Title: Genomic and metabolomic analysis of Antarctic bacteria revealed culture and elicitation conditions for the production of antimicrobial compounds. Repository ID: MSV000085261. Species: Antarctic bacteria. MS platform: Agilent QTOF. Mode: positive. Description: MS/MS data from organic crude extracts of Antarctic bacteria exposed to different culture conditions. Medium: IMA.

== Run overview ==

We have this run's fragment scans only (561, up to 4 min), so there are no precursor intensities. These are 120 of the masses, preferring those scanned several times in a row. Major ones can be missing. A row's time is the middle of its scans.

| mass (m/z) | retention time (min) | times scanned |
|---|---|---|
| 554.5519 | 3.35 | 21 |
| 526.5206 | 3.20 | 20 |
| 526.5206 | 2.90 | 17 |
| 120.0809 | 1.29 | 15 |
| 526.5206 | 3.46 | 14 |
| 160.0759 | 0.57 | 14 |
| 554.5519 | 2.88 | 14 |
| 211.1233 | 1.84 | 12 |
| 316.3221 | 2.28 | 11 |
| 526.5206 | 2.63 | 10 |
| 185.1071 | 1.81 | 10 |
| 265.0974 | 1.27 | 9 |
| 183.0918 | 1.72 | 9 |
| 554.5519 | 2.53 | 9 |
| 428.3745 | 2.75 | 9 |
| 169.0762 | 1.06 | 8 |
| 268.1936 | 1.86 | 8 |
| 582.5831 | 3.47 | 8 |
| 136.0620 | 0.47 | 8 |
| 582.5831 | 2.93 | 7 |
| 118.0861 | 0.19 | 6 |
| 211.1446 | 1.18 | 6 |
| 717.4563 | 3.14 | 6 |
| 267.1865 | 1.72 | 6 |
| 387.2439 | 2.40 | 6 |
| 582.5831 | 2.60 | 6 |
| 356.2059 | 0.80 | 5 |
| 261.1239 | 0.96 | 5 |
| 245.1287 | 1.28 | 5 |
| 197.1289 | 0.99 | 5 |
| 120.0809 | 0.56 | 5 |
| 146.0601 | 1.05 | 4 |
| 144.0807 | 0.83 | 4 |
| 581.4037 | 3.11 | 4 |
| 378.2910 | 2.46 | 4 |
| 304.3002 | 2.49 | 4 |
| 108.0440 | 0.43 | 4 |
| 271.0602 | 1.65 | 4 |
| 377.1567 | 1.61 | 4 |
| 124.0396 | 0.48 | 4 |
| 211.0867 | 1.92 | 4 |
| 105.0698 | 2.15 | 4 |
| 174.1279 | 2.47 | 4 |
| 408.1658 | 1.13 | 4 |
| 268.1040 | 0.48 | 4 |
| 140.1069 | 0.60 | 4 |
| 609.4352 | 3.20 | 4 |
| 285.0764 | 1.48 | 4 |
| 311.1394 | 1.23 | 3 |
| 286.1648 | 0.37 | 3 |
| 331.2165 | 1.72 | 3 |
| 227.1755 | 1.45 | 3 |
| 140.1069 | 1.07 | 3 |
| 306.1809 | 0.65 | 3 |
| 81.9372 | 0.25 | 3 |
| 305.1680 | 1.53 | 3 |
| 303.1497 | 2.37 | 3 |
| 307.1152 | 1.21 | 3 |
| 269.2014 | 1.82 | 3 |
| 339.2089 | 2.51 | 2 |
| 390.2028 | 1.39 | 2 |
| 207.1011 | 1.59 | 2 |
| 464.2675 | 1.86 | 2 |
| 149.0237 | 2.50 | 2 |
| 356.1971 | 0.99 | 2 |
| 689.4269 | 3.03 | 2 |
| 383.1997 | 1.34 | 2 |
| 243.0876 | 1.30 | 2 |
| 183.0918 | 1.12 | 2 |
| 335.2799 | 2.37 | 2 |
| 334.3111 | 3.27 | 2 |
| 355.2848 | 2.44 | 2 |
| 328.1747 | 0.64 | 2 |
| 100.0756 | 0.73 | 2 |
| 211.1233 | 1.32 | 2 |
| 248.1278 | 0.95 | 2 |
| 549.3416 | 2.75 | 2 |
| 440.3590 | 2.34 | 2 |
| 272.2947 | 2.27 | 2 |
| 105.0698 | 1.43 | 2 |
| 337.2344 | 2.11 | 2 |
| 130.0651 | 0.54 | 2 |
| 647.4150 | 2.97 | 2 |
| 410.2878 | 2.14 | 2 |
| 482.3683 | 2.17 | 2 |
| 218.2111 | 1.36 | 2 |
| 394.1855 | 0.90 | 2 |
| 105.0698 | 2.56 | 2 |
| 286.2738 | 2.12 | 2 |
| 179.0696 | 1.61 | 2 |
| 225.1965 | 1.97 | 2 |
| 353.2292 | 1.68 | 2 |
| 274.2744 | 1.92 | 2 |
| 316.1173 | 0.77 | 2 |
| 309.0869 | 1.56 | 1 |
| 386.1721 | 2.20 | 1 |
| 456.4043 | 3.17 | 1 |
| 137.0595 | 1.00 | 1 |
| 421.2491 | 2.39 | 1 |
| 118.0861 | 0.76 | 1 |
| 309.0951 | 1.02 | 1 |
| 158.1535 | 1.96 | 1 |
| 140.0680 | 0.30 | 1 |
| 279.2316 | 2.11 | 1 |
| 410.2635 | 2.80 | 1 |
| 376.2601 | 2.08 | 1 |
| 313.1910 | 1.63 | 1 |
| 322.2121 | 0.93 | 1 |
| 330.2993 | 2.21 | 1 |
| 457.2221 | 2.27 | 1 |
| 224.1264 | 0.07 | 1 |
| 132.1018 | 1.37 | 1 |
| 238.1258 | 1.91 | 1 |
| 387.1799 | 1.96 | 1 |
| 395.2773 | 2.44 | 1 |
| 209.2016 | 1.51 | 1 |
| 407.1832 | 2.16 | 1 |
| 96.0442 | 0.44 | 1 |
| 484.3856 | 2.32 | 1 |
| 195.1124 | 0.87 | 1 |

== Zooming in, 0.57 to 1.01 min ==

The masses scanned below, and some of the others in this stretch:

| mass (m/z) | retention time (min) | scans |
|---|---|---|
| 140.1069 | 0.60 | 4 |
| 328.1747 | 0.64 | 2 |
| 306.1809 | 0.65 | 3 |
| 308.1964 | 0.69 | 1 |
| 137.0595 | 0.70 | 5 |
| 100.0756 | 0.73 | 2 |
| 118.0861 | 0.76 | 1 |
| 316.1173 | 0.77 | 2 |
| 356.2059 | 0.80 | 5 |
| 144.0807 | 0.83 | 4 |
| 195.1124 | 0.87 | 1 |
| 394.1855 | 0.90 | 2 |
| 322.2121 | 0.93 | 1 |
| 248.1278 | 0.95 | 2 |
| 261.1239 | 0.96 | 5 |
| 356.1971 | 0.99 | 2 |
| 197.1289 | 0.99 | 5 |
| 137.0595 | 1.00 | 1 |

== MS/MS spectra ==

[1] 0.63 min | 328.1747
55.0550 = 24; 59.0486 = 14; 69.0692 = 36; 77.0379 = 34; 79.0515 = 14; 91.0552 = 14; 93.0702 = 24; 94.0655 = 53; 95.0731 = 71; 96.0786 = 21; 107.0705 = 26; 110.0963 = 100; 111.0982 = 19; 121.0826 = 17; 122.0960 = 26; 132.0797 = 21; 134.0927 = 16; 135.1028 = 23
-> Formula candidates: C16H26NO6+ 0.60. If C16H26NO6+: peaks explained: 132.0797 C9H10N+, 122.0960 C8H12N+, 110.0963 C7H12N+, 107.0705 C4H11O3+, 94.0655 C6H8N+, 93.0702 C7H9+, 91.0552 C7H7+, 77.0379 C6H5+, 69.0692 C5H9+, 59.0486 C3H7O+, 55.0550 C4H7+. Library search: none.

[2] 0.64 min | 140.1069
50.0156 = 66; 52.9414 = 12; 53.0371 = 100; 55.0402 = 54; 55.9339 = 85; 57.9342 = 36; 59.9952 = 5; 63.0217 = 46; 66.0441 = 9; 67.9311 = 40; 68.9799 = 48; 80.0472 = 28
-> Ion C8H14NO+, likely [M+H]+ of C8H13NO; structure open.
Peak formulas, by exact mass:
63.0217 C5H3+
53.0371 C4H5+ (C4H9NO lost)

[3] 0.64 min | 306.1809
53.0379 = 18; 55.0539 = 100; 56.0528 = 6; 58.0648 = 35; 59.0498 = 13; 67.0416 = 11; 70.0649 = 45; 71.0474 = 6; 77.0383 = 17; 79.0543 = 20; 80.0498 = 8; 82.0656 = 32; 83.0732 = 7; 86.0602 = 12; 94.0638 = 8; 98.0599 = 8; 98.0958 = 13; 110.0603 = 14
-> By mass alone: 98.0958 C6H12N+, 86.0602 C4H8NO+, 82.0656 C5H8N+, 80.0498 C5H6N+, 79.0543 C6H7+, 70.0649 C4H8N+, 59.0498 C3H7O+, 58.0648 C3H8N+, 55.0539 C4H7+. Formula candidates: C16H24N3O3+ 0.39; C21H24NO+ 0.20. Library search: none.

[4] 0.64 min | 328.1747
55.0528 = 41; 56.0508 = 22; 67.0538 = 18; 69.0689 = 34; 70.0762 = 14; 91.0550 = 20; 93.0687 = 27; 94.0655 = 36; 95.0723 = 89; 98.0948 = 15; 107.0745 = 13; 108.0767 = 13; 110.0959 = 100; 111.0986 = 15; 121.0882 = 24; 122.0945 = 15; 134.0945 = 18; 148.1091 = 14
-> By mass alone: 98.0948 C6H12N+, 94.0655 C6H8N+, 69.0689 C5H9+, 56.0508 C3H6N+, 55.0528 C4H7+. Formula: undetermined. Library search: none.

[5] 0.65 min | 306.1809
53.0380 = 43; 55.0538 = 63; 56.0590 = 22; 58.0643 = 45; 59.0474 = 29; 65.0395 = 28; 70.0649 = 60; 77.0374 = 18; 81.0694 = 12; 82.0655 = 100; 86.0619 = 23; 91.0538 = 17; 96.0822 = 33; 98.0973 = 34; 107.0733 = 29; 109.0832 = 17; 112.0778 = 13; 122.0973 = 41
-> By mass alone: 122.0973 C8H12N+, 98.0973 C6H12N+, 82.0655 C5H8N+, 70.0649 C4H8N+, 65.0395 C5H5+, 59.0474 C3H7O+, 58.0643 C3H8N+, 55.0538 C4H7+. Formula candidates: C16H24N3O3+ 0.29; C21H24NO+ 0.19. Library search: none.

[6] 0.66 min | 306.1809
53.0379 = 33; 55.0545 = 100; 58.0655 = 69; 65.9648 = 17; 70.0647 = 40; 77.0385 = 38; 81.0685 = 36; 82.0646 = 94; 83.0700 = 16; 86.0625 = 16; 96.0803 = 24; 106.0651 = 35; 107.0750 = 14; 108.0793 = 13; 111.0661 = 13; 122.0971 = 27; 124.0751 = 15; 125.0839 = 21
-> By mass alone: 122.0971 C8H12N+, 106.0651 C7H8N+, 77.0385 C6H5+, 70.0647 C4H8N+, 58.0655 C3H8N+, 55.0545 C4H7+. Formula candidates: C16H24N3O3+ 0.35; C21H24NO+ 0.24. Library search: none.

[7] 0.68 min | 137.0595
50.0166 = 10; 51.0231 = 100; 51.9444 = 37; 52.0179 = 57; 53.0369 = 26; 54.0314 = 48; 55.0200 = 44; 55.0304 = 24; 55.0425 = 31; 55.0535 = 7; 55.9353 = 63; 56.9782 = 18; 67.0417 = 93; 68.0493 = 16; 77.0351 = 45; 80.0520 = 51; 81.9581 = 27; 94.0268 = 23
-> Tentative composition C8H9O2+. Much of the strong signal is not assigned to this ion.

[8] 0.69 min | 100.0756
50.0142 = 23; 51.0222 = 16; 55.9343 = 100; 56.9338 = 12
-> Tentative composition C5H10NO+. Much of the strong signal is not assigned to this ion.

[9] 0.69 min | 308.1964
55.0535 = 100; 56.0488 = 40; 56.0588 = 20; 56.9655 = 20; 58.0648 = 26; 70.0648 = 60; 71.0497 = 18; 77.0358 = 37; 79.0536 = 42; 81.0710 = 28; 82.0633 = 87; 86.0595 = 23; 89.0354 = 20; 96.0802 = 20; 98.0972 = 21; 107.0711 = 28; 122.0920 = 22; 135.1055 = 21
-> By mass alone: 98.0972 C6H12N+, 86.0595 C4H8NO+, 81.0710 C6H9+, 70.0648 C4H8N+, 58.0648 C3H8N+, 56.0488 C3H6N+, 55.0535 C4H7+. Formula candidates: C16H26N3O3+ 0.46. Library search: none.

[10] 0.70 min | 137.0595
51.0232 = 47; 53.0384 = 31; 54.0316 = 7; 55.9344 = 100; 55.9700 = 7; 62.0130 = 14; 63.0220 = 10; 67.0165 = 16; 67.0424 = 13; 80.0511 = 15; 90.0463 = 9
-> Tentative composition C8H9O2+. Much of the strong signal is not assigned to this ion.

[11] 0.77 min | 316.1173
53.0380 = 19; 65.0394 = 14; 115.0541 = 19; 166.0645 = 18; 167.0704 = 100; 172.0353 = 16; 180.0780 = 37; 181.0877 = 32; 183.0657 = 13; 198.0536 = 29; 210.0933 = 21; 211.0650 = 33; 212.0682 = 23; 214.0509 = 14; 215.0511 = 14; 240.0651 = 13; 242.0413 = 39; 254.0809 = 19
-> Ion C17H18NO5+, likely [M+H]+ of C17H17NO5; structure open.
Peak formulas, by exact mass:
254.0809 C15H12NO3+ (C2H6O2 lost)
240.0651 C14H10NO3+ (C3H8O2 lost)
214.0509 C12H8NO3+
212.0682 C13H10NO2+
198.0536 C12H8NO2+
183.0657 C9H11O4+
167.0704 C9H11O3+
166.0645 C12H8N+
115.0541 C9H7+
65.0394 C5H5+
53.0380 C4H5+

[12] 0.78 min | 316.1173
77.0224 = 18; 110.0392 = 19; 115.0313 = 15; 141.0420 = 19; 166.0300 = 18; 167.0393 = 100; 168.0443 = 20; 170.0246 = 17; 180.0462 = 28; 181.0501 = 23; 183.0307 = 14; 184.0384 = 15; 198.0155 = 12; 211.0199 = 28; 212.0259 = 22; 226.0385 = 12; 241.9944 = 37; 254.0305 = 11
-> Tentative composition C17H18NO5+. This scan alone may not settle the call. Much of the strong signal is not assigned to this ion.

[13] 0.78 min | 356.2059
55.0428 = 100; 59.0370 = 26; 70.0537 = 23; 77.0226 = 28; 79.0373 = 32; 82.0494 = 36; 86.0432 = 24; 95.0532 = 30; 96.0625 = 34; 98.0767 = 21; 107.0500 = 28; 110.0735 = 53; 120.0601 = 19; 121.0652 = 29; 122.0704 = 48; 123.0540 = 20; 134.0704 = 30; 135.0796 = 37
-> By mass alone: 79.0373 C2H7O3+, 77.0226 C2H5O3+. Formula: undetermined. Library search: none.

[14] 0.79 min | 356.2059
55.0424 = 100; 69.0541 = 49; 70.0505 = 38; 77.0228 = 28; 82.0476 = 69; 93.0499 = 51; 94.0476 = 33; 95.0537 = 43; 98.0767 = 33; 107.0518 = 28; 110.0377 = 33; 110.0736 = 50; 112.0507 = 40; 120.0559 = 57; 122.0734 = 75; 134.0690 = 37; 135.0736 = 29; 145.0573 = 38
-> By mass alone: 77.0228 C2H5O3+. Formula: undetermined. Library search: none.

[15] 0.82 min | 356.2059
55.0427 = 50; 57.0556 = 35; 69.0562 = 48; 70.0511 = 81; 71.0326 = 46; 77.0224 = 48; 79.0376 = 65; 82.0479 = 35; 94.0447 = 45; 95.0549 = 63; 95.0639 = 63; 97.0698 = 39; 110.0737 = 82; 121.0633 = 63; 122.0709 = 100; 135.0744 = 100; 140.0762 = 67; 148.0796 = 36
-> By mass alone: 79.0376 C2H7O3+, 77.0224 C2H5O3+. Formula: undetermined. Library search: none.

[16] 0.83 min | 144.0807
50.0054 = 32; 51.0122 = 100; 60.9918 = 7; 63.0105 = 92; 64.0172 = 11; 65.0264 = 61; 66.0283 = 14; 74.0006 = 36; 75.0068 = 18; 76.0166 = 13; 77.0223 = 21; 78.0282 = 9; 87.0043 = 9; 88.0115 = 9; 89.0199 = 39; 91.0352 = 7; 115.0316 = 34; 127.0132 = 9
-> The ion is C10H10N+. This scan alone may not settle the call. Much of the strong signal is not assigned to this ion.

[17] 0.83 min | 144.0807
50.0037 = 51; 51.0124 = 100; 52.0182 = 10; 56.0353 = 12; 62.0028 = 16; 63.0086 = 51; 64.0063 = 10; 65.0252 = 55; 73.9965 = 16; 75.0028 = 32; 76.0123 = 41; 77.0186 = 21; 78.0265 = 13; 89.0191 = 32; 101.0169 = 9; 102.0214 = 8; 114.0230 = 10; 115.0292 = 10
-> The ion is C10H10N+. This scan alone may not settle the call. Much of the strong signal is not assigned to this ion.

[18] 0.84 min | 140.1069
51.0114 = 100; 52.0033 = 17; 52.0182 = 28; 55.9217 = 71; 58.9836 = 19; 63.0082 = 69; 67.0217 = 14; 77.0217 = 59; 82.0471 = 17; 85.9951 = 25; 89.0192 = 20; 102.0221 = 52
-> Tentative composition C8H14NO+. Another ion of the same compound would help confirm this. Much of the strong signal is not assigned to this ion.

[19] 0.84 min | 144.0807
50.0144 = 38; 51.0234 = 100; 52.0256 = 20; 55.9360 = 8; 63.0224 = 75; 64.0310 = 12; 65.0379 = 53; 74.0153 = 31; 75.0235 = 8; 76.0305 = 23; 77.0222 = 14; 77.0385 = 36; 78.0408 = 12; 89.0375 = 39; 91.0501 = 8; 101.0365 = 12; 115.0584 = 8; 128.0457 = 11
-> The ion is C10H10N+. Likely class: Quinolines and derivatives.
Peak formulas, by exact mass:
89.0375 C7H5+ (C3H5N lost)
77.0385 C6H5+ (C4H5N lost)
65.0379 C5H5+ (C5H5N lost)
63.0224 C5H3+ (C5H7N lost)
51.0234 C4H3+ (C6H7N lost)

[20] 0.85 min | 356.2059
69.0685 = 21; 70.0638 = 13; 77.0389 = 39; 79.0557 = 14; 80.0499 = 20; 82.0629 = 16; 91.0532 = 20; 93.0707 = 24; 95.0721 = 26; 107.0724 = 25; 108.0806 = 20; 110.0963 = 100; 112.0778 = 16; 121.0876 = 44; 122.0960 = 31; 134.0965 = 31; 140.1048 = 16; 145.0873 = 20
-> Tentative composition C18H30NO6+. The call may need more than this one scan.
Structure candidates for C18H29NO6 [M+H]+, most likely first:
C=C(CCCCC(=O)O)C(=C)CC(=O)OC(CC(=O)[O-])C[N+](C)(C)C, p=11%
not listed, p=89%
Peak formulas, by exact mass:
134.0965 C9H12N+
122.0960 C8H12N+
110.0963 C7H12N+
108.0806 C7H10N+
93.0707 C7H9+
91.0532 C7H7+
80.0499 C5H6N+
77.0389 C6H5+
70.0638 C4H8N+
69.0685 C5H9+

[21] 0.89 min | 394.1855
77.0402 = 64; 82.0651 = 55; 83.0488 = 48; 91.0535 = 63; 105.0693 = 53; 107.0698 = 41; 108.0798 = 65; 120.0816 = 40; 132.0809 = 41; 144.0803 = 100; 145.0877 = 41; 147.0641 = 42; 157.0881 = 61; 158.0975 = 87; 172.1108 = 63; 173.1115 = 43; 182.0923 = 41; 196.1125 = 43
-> By mass alone: 132.0809 C9H10N+, 107.0698 C4H11O3+, 82.0651 C5H8N+. Formula: undetermined. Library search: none.

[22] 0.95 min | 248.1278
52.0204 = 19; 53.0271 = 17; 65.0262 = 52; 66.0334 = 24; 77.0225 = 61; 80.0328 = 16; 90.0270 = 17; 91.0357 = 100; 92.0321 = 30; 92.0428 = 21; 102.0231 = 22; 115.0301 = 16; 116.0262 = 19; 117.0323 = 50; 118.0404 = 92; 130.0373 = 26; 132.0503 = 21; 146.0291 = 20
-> By mass alone: 77.0225 C2H5O3+. Formula: undetermined. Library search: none.

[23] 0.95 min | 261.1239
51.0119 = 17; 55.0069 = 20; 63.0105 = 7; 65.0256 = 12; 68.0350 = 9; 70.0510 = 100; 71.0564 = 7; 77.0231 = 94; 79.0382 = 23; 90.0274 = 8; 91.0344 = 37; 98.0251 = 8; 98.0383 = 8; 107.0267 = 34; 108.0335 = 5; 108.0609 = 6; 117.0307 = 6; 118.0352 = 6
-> Ion C14H17N2O3+, likely [M+H]+ of C14H16N2O3; structure open. This scan alone may not settle the call.
Peak formulas, by exact mass:
117.0307 C3H5N2O3+
79.0382 C2H7O3+
77.0231 C2H5O3+

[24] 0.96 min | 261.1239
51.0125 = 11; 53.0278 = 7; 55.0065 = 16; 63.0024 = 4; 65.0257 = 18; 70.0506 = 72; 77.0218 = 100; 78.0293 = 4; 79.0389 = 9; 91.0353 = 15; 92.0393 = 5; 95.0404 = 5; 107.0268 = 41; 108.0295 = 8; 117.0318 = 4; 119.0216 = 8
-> The ion is C14H17N2O3+. This scan alone may not settle the call.

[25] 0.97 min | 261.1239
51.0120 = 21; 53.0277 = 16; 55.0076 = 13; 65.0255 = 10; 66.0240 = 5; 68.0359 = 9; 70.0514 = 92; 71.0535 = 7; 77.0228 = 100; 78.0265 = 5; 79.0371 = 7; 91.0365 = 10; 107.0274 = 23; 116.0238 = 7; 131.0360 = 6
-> Ion C14H17N2O3+, likely [M+H]+ of C14H16N2O3; structure open. This scan alone may not settle the call.
Peak formulas, by exact mass:
79.0371 C2H7O3+
77.0228 C2H5O3+

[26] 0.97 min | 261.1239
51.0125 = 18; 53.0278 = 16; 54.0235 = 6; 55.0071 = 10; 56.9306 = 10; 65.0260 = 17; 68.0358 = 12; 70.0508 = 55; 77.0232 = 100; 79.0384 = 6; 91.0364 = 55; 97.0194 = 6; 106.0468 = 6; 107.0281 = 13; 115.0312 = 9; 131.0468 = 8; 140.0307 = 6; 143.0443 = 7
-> Ion C14H17N2O3+, likely [M+H]+ of C14H16N2O3; structure open. This scan alone may not settle the call.
Peak formulas, by exact mass:
143.0443 C5H7N2O3+
79.0384 C2H7O3+
77.0232 C2H5O3+

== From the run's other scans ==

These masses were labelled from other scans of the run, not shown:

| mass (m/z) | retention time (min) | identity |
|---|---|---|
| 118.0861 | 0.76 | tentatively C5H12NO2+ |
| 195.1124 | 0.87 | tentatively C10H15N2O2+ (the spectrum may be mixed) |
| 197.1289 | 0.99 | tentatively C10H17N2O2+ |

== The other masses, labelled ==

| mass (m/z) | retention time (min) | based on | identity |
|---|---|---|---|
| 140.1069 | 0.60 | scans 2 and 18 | probably C8H13NO [M+H]+ |
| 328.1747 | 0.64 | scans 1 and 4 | unlabelled |
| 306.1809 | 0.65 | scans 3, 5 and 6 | unlabelled |
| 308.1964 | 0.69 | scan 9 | unlabelled |
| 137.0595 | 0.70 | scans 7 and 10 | tentatively C8H9O2+ (the spectrum may be mixed) |
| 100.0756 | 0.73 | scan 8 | tentatively C5H10NO+ (the spectrum may be mixed) |
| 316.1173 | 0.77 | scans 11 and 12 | probably C17H17NO5 [M+H]+ |
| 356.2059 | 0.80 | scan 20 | tentatively C18H30NO6+ |
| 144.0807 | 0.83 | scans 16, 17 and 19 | probably C10H10N+ (the spectrum may be mixed) |
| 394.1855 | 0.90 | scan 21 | unlabelled |
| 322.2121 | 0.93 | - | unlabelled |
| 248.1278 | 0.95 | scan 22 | unlabelled |
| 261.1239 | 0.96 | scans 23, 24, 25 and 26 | probably C14H16N2O3 [M+H]+ |
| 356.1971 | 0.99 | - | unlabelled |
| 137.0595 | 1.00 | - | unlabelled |